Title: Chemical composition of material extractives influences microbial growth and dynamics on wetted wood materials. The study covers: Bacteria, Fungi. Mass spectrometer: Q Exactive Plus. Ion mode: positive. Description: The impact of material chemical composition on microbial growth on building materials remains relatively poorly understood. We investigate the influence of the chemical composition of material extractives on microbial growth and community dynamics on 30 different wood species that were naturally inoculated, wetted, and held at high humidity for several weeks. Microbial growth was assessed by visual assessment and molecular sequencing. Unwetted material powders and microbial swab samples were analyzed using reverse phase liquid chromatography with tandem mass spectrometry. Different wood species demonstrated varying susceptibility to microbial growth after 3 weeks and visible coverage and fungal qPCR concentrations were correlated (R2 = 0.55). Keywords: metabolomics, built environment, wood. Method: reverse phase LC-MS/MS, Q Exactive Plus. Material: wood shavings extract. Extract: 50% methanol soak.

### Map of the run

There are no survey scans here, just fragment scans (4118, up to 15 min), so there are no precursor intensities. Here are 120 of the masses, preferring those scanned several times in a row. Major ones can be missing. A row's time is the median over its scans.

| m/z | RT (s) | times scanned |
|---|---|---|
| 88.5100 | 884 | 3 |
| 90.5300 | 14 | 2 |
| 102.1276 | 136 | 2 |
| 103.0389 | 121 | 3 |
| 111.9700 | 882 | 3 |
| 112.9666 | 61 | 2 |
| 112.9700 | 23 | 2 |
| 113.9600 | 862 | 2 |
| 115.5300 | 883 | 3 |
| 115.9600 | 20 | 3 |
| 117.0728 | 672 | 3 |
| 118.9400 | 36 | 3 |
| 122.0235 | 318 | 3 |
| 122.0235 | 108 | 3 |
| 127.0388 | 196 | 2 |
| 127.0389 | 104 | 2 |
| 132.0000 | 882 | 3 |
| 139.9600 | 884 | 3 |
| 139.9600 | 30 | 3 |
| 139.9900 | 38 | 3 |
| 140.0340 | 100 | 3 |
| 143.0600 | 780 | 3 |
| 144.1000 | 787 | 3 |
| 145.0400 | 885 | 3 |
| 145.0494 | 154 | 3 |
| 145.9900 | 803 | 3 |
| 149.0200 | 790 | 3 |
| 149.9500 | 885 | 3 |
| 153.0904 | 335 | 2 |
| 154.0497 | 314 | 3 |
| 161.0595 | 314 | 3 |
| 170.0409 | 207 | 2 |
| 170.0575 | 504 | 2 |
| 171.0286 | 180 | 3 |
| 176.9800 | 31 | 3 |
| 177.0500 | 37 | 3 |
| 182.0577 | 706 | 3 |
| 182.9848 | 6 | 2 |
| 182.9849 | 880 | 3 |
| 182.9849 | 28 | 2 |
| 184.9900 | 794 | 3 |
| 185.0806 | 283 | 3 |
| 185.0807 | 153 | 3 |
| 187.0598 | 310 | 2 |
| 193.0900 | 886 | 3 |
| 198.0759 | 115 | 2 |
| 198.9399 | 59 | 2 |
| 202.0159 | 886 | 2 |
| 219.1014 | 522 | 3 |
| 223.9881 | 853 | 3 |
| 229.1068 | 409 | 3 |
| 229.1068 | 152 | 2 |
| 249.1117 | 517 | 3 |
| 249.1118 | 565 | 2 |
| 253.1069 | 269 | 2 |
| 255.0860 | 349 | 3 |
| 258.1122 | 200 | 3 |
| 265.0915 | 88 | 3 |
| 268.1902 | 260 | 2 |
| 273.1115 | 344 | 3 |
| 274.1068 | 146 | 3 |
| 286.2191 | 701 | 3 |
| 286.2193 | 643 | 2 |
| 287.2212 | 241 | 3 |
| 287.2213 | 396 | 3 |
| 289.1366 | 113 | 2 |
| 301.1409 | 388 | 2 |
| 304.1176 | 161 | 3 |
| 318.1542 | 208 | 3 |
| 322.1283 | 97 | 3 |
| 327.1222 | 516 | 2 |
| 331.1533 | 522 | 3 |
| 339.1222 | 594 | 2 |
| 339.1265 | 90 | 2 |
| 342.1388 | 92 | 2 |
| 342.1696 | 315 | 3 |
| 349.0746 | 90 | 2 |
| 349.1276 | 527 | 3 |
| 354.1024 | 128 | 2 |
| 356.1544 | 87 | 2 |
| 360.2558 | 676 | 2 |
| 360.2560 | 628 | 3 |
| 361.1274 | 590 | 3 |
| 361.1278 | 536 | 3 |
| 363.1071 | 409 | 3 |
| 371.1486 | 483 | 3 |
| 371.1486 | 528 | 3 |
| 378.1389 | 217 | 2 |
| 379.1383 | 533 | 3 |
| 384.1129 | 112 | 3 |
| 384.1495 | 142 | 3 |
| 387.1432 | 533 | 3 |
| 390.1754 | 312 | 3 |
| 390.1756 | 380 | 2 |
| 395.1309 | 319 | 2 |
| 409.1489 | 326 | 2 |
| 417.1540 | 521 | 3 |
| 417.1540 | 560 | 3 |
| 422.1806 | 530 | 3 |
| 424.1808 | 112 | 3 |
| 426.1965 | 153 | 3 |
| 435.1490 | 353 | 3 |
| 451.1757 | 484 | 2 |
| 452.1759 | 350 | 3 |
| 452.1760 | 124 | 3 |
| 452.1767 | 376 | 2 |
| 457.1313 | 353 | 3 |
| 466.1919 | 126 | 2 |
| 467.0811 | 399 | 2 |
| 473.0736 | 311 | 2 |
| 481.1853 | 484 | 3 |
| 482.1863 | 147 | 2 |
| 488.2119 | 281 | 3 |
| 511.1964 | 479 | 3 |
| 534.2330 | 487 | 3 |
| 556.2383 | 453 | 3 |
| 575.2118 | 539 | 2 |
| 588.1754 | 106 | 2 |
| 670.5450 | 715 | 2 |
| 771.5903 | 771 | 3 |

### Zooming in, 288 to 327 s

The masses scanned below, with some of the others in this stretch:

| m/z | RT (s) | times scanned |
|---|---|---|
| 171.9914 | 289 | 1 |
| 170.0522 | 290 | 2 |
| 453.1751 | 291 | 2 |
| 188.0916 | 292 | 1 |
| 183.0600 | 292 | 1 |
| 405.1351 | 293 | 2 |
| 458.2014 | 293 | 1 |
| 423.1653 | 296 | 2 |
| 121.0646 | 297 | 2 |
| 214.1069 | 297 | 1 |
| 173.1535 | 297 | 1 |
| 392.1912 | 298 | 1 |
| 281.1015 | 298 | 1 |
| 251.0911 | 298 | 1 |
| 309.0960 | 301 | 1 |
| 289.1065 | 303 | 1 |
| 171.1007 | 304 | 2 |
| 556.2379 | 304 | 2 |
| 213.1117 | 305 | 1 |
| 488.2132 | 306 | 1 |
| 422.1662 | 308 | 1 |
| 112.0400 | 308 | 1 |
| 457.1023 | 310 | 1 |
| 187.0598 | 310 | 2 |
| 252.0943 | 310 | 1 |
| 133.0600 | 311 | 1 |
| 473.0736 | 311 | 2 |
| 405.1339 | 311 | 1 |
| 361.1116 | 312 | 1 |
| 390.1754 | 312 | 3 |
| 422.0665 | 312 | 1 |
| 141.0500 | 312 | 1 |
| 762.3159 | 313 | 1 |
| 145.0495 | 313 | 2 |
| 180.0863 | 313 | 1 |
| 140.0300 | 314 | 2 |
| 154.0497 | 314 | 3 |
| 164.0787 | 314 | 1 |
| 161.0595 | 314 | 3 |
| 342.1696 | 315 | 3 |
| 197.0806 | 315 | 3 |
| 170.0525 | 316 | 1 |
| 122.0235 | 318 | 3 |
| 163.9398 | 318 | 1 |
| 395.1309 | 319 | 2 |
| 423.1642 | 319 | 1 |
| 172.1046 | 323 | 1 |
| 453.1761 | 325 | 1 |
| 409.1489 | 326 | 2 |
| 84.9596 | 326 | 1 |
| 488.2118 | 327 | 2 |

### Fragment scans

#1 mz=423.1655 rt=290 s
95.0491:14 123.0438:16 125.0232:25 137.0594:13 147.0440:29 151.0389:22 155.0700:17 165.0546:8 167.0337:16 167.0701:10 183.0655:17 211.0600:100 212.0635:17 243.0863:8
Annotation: Best ion formula, uncertain: C21H27O9+. This spectrum alone may not be enough to confirm it. Estimated probability 0.55.
Structure candidates for C21H26O9 [M+H]+, most likely first: COc1cc(C(O)C(CO)Oc2c(OC)cc(C(=O)CCO)cc2OC)ccc1O: 15% | other: 85%
Assigned peaks: m/z 95.0491 C6H7O+ | m/z 123.0438 C7H7O2+ | m/z 125.0232 C6H5O3+ | m/z 137.0594 C8H9O2+ | m/z 147.0440 C9H7O2+ | m/z 151.0389 C8H7O3+ | m/z 155.0700 C8H11O3+ | m/z 165.0546 C9H9O3+ | m/z 167.0337 C8H7O4+ | m/z 167.0701 C9H11O3+ | m/z 183.0655 C9H11O4+ | m/z 211.0600 C10H11O5+ | m/z 243.0863 C11H15O6+

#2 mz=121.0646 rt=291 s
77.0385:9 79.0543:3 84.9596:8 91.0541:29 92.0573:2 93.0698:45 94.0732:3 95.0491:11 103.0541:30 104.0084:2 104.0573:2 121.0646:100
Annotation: Composition C8H9O+; not identified further. Estimated probability 1.00.
Assigned peaks: m/z 77.0385 C6H5+ | m/z 79.0543 C6H7+ | m/z 91.0541 C7H7+ | m/z 93.0698 C7H9+ | m/z 95.0491 C6H7O+ | m/z 103.0541 C8H7+ | m/z 121.0646 C8H9O+ precursor

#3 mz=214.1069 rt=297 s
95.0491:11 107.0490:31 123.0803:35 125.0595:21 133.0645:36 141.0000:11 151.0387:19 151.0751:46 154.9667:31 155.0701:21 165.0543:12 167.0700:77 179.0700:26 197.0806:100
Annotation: Composition C10H16NO4+; not identified further. Estimated probability 1.00.
Assigned peaks: m/z 95.0491 C6H7O+ | m/z 107.0490 C7H7O+ | m/z 123.0803 C8H11O+ | m/z 125.0595 C7H9O2+ | m/z 133.0645 C9H9O+ | m/z 151.0387 C8H7O3+ | m/z 151.0751 C9H11O2+ | m/z 155.0701 C8H11O3+ | m/z 165.0543 C9H9O3+ | m/z 167.0700 C9H11O3+ | m/z 179.0700 C10H11O3+ | m/z 197.0806 C10H13O4+

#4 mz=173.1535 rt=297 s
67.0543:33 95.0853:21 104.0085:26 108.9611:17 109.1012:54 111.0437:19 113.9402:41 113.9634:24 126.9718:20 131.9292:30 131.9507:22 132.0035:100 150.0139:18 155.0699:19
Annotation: C10H21O2+; most likely C10H20O2 as [M+H]+. No structure assigned. Some main peaks are unassigned, so the spectrum may be mixed.

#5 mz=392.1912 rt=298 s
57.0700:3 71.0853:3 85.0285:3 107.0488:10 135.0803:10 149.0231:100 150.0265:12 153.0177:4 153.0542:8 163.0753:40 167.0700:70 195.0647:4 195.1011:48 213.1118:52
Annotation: [M+NH4]+ of C17H26O9; a weak lead is Dihydrosyringin, COc1cc(CCCO)cc(OC)c1OC1OC(CO)C(O)C(O)C1O or something close to it. Estimated probability 0.60. Class: Organooxygen compounds.
Assigned peaks: m/z 107.0488 C7H7O+ | m/z 135.0803 C9H11O+ | m/z 149.0231 C8H5O3+ | m/z 153.0177 C7H5O4+ | m/z 153.0542 C8H9O3+ | m/z 163.0753 C10H11O2+ | m/z 167.0700 C9H11O3+ | m/z 195.1011 C11H15O3+ | m/z 213.1118 C11H17O4+

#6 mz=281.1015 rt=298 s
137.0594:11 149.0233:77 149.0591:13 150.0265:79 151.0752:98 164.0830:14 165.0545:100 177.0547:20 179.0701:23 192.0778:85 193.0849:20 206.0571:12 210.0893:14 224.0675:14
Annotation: Best ion formula, uncertain: C14H17O6+. This spectrum alone may not be enough to confirm it. Estimated probability 0.63.
Assigned peaks: m/z 137.0594 C8H9O2+ | m/z 149.0233 C8H5O3+ | m/z 149.0591 C9H9O2+ | m/z 151.0752 C9H11O2+ | m/z 164.0830 C10H12O2+• | m/z 165.0545 C9H9O3+ | m/z 177.0547 C10H9O3+ | m/z 179.0701 C10H11O3+ | m/z 192.0778 C11H12O3+• | m/z 193.0849 C11H13O3+ | m/z 206.0571 C11H10O4+• | m/z 210.0893 C11H14O4+• | m/z 224.0675 C11H12O5+•

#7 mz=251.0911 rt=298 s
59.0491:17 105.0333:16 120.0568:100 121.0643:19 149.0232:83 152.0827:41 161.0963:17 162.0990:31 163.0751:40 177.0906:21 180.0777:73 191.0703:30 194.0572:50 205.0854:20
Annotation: C13H15O5+; most likely C13H14O5 as [M+H]+. No structure assigned. Estimated probability 0.81.
Assigned peaks: m/z 59.0491 C3H7O+ | m/z 105.0333 C7H5O+ | m/z 120.0568 C8H8O+• | m/z 121.0643 C8H9O+ | m/z 149.0232 C8H5O3+ | m/z 152.0827 C9H12O2+• | m/z 161.0963 C11H13O+ | m/z 163.0751 C10H11O2+ | m/z 177.0906 C11H13O2+ | m/z 180.0777 C10H12O3+• | m/z 191.0703 C11H11O3+ | m/z 194.0572 C10H10O4+• | m/z 205.0854 C12H13O3+

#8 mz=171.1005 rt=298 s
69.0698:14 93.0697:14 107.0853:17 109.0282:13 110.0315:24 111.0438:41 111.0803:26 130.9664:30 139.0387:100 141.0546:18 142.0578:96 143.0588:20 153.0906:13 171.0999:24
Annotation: Mass differences fit H2O to 153.0906, C2H4O2 to 111.0803, CH2O2 + H2O to 107.0853. Small ions: 141.0546 C7H9O3+, 111.0803 C7H11O+, 111.0438 C6H7O2+, 107.0853 C8H11+, 93.0697 C7H9+, 69.0698 C5H9+. No formula scored well. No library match.

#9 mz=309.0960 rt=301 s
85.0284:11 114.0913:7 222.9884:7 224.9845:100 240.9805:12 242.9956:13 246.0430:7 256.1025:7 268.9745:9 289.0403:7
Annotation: Small ions: 114.0913 C6H12NO+, 85.0284 C4H5O2+. No formula scored well. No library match.

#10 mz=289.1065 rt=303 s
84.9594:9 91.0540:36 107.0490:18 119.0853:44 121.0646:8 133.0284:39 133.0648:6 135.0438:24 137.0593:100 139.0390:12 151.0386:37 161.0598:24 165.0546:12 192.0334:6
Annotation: C16H17O5+; most likely C16H16O5 as [M+H]+. No structure assigned. Estimated probability 0.93.
Structure candidates for C16H16O5 [M+H]+, most likely first: 1,2-bis(4-hydroxy-3-methoxyphenyl)ethanone, COc1cc(CC(=O)c2ccc(O)c(OC)c2)ccc1O: 6% | Ascomfuran A, COc1cc(O)c2c(c1)COC2c1c(O)cc(C)cc1O: 4% | other: 90%
Assigned peaks: m/z 91.0540 C7H7+ | m/z 107.0490 C7H7O+ | m/z 119.0853 C9H11+ | m/z 121.0646 C8H9O+ | m/z 133.0284 C8H5O2+ | m/z 133.0648 C9H9O+ | m/z 135.0438 C8H7O2+ | m/z 137.0593 C8H9O2+ | m/z 139.0390 C7H7O3+ | m/z 151.0386 C8H7O3+ | m/z 161.0598 C10H9O2+ | m/z 165.0546 C9H9O3+

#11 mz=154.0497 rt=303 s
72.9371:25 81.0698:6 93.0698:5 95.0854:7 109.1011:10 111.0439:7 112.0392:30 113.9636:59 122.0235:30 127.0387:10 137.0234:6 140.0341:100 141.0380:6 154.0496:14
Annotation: C7H8NO3+; most likely C7H7NO3 as [M+H]+. No structure assigned. Estimated probability 0.94.
Assigned peaks: m/z 111.0439 C6H7O2+ | m/z 112.0392 C5H6NO2+ | m/z 122.0235 C6H4NO2+ | m/z 127.0387 C6H7O3+ | m/z 137.0234 C7H5O3+ | m/z 140.0341 C6H6NO3+ | m/z 154.0496 C7H8NO3+ precursor

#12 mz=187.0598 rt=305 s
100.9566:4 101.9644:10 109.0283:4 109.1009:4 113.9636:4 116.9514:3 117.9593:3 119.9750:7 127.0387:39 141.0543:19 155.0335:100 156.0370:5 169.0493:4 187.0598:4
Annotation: C8H11O5+; most likely C8H10O5 as [M+H]+. No structure assigned. Estimated probability 0.98.
Structure candidates for C8H10O5 [M+H]+, most likely first: methyl 2-(3-methoxy-5-oxo-2H-furan-2-yl)acetate, COC(=O)CC1OC(=O)C=C1OC: 32% | methyl 5-hydroxy-4,5-dimethyl-2-oxofuran-3-carboxylate, COC(=O)C1=C(C)C(C)(O)OC1=O: 4% | other: 64%
Assigned peaks: m/z 109.0283 C6H5O2+ | m/z 127.0387 C6H7O3+ | m/z 141.0543 C7H9O3+ | m/z 155.0335 C7H7O4+ | m/z 169.0493 C8H9O4+ | m/z 187.0598 C8H11O5+ precursor

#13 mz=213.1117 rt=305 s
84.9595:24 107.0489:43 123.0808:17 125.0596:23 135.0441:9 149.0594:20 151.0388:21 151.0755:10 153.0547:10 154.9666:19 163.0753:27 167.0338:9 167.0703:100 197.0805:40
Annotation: C11H17O4+; most likely C11H16O4 as [M+H]+. No structure assigned. Estimated probability 0.99.
Assigned peaks: m/z 107.0489 C7H7O+ | m/z 123.0808 C8H11O+ | m/z 125.0596 C7H9O2+ | m/z 135.0441 C8H7O2+ | m/z 149.0594 C9H9O2+ | m/z 151.0388 C8H7O3+ | m/z 151.0755 C9H11O2+ | m/z 153.0547 C8H9O3+ | m/z 163.0753 C10H11O2+ | m/z 167.0703 C9H11O3+ | m/z 197.0805 C10H13O4+

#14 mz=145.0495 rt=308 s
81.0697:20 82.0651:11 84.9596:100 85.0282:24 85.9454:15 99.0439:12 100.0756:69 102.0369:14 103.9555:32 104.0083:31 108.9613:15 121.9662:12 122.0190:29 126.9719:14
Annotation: Best ion formula, uncertain: C6H9O4+. Some main peaks are unassigned, so the spectrum may be mixed.

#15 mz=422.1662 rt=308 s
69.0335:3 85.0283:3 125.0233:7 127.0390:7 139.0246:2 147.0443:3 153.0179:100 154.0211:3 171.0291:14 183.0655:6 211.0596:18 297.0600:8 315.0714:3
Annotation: C17H28NO11+; most likely C17H24O11 as [M+NH4]+. No structure assigned. Estimated probability 0.97. Class: Benzene and substituted derivatives.
Structure candidates for C17H24O11 [M+NH4]+, most likely first: CC(O)C(C)OC1OC(COC(=O)c2cc(O)c(O)c(O)c2)C(O)C(O)C1O (in silico): 16% | other: 84%
Assigned peaks: m/z 125.0233 C6H5O3+ | m/z 127.0390 C6H7O3+ | m/z 153.0179 C7H5O4+ | m/z 171.0291 C7H7O5+ | m/z 183.0655 C9H11O4+ | m/z 211.0596 C10H11O5+

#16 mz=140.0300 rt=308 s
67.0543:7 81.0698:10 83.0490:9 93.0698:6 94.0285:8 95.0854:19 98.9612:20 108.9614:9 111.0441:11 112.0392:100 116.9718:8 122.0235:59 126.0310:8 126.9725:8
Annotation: Small ions: 67.0543 C5H7+. No formula scored well. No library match.

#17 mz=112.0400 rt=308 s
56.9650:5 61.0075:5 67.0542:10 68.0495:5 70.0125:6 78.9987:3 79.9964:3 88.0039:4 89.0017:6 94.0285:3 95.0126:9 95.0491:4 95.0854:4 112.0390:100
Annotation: C5H6NO2+; most likely C5H5NO2 as [M+H]+. No structure assigned.

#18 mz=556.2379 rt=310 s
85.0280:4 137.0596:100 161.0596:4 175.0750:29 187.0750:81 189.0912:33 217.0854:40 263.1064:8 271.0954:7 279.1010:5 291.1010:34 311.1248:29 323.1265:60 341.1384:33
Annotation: [M+NH4]+ of C26H34O12: COc1cc(C(O)C2COC(c3ccc(OC4OC(CO)C(O)C(O)C4O)c(OC)c3)C2CO)ccc1O, or an isomer much like it. Estimated probability 0.93. Class: Lignan glycosides.
Structure candidates for C26H34O12 [M+NH4]+, most likely first: olivil 4-O-glucopyranoside, COc1cc(CC2(O)COC(c3ccc(OC4OC(CO)C(O)C(O)C4O)c(OC)c3)C2CO)ccc1O: 8% | COc1cc(C(O)C2COC(c3ccc(OC4OC(CO)C(O)C(O)C4O)c(OC)c3)C2CO)ccc1O: 8% | Olivil 4'-O-glucoside, COc1cc(C2OCC(O)(Cc3ccc(OC4OC(CO)C(O)C(O)C4O)c(OC)c3)C2CO)ccc1O: 6% | COc1cc2c(cc1O)CC(O)(CO)C(CO)C2c1ccc(OC2OC(CO)C(O)C(O)C2O)c(OC)c1: 5% | Tanegoside (Not validated), COc1cc(C2OCC(C(OC3OC(CO)C(O)C(O)C3O)c3ccc(O)c(OC)c3)C2CO)ccc1O: 4% | other: 69%
Assigned peaks: m/z 85.0280 C4H5O2+ | m/z 137.0596 C8H9O2+ | m/z 161.0596 C10H9O2+ | m/z 175.0750 C11H11O2+ | m/z 187.0750 C12H11O2+ | m/z 189.0912 C12H13O2+ | m/z 217.0854 C13H13O3+ | m/z 263.1064 C18H15O2+ | m/z 271.0954 C16H15O4+ | m/z 279.1010 C18H15O3+ | m/z 291.1010 C19H15O3+

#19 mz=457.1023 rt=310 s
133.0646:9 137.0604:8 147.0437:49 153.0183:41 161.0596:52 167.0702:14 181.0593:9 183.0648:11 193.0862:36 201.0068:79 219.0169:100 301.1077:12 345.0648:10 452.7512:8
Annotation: Small ions: 167.0702 C9H11O3+. No formula scored well. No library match.

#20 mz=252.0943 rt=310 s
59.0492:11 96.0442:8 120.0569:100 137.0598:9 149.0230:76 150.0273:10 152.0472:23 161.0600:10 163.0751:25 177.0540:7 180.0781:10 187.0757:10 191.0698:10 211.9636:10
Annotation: Best ion formula, uncertain: C13H15O5+. The selected precursor is its M+1 isotope peak. Estimated probability 0.74.

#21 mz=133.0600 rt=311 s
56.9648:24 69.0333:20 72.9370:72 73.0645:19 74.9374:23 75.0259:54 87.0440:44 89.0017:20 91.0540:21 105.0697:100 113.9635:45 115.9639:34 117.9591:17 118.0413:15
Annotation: Small ions: 87.0440 C4H7O2+. No formula scored well. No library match.

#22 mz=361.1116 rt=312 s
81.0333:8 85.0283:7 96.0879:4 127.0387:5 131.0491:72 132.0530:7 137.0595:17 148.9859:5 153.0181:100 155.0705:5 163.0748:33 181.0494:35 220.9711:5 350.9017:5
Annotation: Mass differences fit C6H12O6 to 181.0494. Formula candidates: C15H21O10+, score 0.58. Top candidate: [M+H]+ of C15H20O10. If C15H21O10+: fragments: 181.0494 C9H9O4+, 163.0748 C10H11O2+, 155.0705 C8H11O3+, 153.0181 C7H5O4+, 137.0595 C8H9O2+, 131.0491 C9H7O+, 127.0387 C6H7O3+, 85.0283 C4H5O2+, 81.0333 C5H5O+. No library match.

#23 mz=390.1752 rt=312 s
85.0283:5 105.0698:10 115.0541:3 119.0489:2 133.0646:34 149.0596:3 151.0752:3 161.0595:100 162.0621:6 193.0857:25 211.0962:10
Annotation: Putatively Syringin (C17H24O9, [M+NH4]+): COc1cc(C=CCO)cc(OC)c1OC1OC(CO)C(O)C(O)C1O Isomers are not excluded. Compound class: Organooxygen compounds.
Assigned peaks: m/z 85.0283 C4H5O2+ | m/z 105.0698 C8H9+ | m/z 115.0541 C9H7+ | m/z 119.0489 C8H7O+ | m/z 133.0646 C9H9O+ | m/z 149.0596 C9H9O2+ | m/z 151.0752 C9H11O2+ | m/z 161.0595 C10H9O2+ | m/z 193.0857 C11H13O3+ | m/z 211.0962 C11H15O4+

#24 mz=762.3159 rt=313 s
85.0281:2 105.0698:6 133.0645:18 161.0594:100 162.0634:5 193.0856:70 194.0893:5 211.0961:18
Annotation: Comes out with scan 23, and the two masses fit one molecule, C17H24O9, as [M+NH4]+ there and [2M+NH4]+ here. The ion is then C34H52NO18+.
Assigned peaks: m/z 105.0698 C8H9+ | m/z 133.0645 C9H9O+ | m/z 161.0594 C10H9O2+ | m/z 193.0856 C11H13O3+ | m/z 211.0961 C11H15O4+

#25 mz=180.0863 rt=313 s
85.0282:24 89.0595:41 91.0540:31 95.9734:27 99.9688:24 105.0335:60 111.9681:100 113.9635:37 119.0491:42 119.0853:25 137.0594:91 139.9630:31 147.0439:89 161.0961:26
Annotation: C6H14NO5+; most likely C6H10O5 as [M+NH4]+. No structure assigned. Some main peaks are unassigned, so the spectrum may be mixed.

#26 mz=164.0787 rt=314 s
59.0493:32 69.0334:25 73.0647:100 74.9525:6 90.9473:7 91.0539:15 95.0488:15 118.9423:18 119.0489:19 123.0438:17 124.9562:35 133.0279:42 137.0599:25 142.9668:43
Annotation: Small ions: 95.0488 C6H7O+, 73.0647 C4H9O+, 69.0334 C4H5O+, 59.0493 C3H7O+. No formula scored well. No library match.

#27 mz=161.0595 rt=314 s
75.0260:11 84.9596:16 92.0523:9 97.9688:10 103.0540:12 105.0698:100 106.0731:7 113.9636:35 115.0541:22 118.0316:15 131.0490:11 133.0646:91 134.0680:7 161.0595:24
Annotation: Composition C10H9O2+; not identified further. Estimated probability 1.00.
Assigned peaks: m/z 103.0540 C8H7+ | m/z 105.0698 C8H9+ | m/z 115.0541 C9H7+ | m/z 131.0490 C9H7O+ | m/z 133.0646 C9H9O+ | m/z 161.0595 C10H9O2+ precursor

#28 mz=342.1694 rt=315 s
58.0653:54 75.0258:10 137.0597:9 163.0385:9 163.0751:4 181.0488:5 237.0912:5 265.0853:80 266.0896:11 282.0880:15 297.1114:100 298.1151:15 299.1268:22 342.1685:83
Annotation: Composition C20H24NO4+; not identified further. Estimated probability 1.00. Class: Aporphines.
Assigned peaks: m/z 58.0653 C3H8N+ | m/z 137.0597 C8H9O2+ | m/z 163.0385 C9H7O3+ | m/z 163.0751 C10H11O2+ | m/z 181.0488 C9H9O4+ | m/z 237.0912 C16H13O2+ | m/z 265.0853 C17H13O3+ | m/z 282.0880 C17H14O4+• | m/z 297.1114 C18H17O4+ | m/z 299.1268 C18H19O4+ | m/z 342.1685 C20H24NO4+ precursor

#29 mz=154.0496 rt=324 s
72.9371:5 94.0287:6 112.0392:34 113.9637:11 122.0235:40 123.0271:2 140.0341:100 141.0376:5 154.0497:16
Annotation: C7H8NO3+; most likely C7H7NO3 as [M+H]+. No structure assigned. Estimated probability 0.95.
Assigned peaks: m/z 94.0287 C5H4NO+ | m/z 112.0392 C5H6NO2+ | m/z 122.0235 C6H4NO2+ | m/z 140.0341 C6H6NO3+ | m/z 154.0497 C7H8NO3+ precursor

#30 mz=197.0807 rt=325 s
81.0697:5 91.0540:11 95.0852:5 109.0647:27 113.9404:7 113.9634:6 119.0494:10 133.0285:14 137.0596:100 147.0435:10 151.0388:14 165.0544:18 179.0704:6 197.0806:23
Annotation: Level 3: related to the [M+H]+ ion of 1-(2,4-dihydroxy-5-methylphenyl)-2-(4-methylphenoxy)ethanone, Cc1ccc(OCC(=O)c2cc(C)c(O)cc2O)cc1, with -C6H4 (-76.0313 Da). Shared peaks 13, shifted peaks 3. Ion C10H13O4+, neutral C10H12O4. The scaffold is a hypothesis.
Assigned peaks: m/z 81.0697 C6H9+ | m/z 91.0540 C7H7+ | m/z 109.0647 C7H9O+ | m/z 119.0494 C8H7O+ | m/z 137.0596 C8H9O2+ | m/z 147.0435 C9H7O2+ | m/z 151.0388 C8H7O3+ | m/z 165.0544 C9H9O3+ | m/z 179.0704 C10H11O3+ | m/z 197.0806 C10H13O4+ precursor

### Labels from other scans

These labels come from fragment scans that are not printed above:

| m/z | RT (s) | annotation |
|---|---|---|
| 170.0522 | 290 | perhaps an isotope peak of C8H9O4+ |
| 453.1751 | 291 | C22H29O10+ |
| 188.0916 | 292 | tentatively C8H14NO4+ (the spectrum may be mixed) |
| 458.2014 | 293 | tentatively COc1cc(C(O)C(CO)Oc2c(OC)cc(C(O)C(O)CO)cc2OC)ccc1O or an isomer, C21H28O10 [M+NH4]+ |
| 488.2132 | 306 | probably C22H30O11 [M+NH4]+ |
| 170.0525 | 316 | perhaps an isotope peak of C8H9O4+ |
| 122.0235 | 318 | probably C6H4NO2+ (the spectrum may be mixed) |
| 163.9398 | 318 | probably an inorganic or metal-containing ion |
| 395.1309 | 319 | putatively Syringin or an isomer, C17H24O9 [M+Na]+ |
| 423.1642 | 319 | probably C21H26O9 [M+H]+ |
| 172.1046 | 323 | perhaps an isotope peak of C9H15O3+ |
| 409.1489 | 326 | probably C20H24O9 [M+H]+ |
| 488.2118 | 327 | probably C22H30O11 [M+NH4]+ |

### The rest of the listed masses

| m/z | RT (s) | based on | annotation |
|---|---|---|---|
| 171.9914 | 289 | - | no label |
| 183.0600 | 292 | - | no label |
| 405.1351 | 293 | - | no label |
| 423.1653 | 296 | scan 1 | tentatively C21H27O9+ |
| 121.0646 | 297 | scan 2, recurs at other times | C8H9O+ (perhaps background, or a peak's tail) |
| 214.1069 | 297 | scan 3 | C10H16NO4+ |
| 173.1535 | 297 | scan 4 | probably C10H20O2 [M+H]+ (the spectrum may be mixed) |
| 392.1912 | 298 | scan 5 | tentatively Dihydrosyringin or an isomer, C17H26O9 [M+NH4]+ |
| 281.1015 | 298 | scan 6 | tentatively C14H17O6+ |
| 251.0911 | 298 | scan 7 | probably C13H14O5 [M+H]+ |
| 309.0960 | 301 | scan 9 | no label |
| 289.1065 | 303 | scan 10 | probably C16H16O5 [M+H]+ |
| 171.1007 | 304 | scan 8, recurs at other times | no label (perhaps background, or a peak's tail) |
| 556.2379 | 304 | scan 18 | COc1cc(C(O)C2COC(c3ccc(OC4OC(CO)C(O)C(O)C4O)c(OC)c3)C2CO)ccc1O or an isomer, C26H34O12 [M+NH4]+ |
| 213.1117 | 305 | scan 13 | probably C11H16O4 [M+H]+ |
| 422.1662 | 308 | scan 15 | probably C17H24O11 [M+NH4]+ |
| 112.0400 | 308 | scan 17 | probably C5H5NO2 [M+H]+ |
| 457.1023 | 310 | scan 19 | no label |
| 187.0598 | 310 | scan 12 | probably C8H10O5 [M+H]+ |
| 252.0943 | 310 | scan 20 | perhaps an isotope peak of C13H15O5+ |
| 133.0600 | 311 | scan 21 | no label |
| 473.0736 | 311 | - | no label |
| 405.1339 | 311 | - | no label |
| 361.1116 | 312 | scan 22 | no label |
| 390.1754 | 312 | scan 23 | putatively Syringin or an isomer, C17H24O9 [M+NH4]+ |
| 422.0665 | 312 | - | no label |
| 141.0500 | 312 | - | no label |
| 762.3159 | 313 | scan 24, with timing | probably [2M+NH4]+ of the molecule that gives 390.1754 (putatively Syringin or an isomer) |
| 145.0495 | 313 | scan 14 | tentatively C6H9O4+ (the spectrum may be mixed) |
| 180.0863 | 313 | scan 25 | probably C6H10O5 [M+NH4]+ (the spectrum may be mixed) |
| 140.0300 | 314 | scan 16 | no label |
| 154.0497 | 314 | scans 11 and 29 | probably C7H7NO3 [M+H]+ |
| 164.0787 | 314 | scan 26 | no label |
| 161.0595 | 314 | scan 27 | C10H9O2+ |
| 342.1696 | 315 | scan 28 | C20H24NO4+ |
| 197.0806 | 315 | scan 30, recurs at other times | probably C10H12O4 [M+H]+ (perhaps background, or a peak's tail) |
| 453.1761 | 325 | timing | probably [M+H-H2O]+ of the molecule that gives 488.2118 (C22H30O11) |
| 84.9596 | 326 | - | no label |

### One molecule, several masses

- At 312 s, 2 masses probably come from one molecule, putatively Syringin or an isomer (C17H24O9): 390.1754 [M+NH4]+ and 762.3159 [2M+NH4]+.
- At 327 s, 2 masses probably come from one molecule, C22H30O11: 488.2118 [M+NH4]+ and 453.1761 [M+H-H2O]+.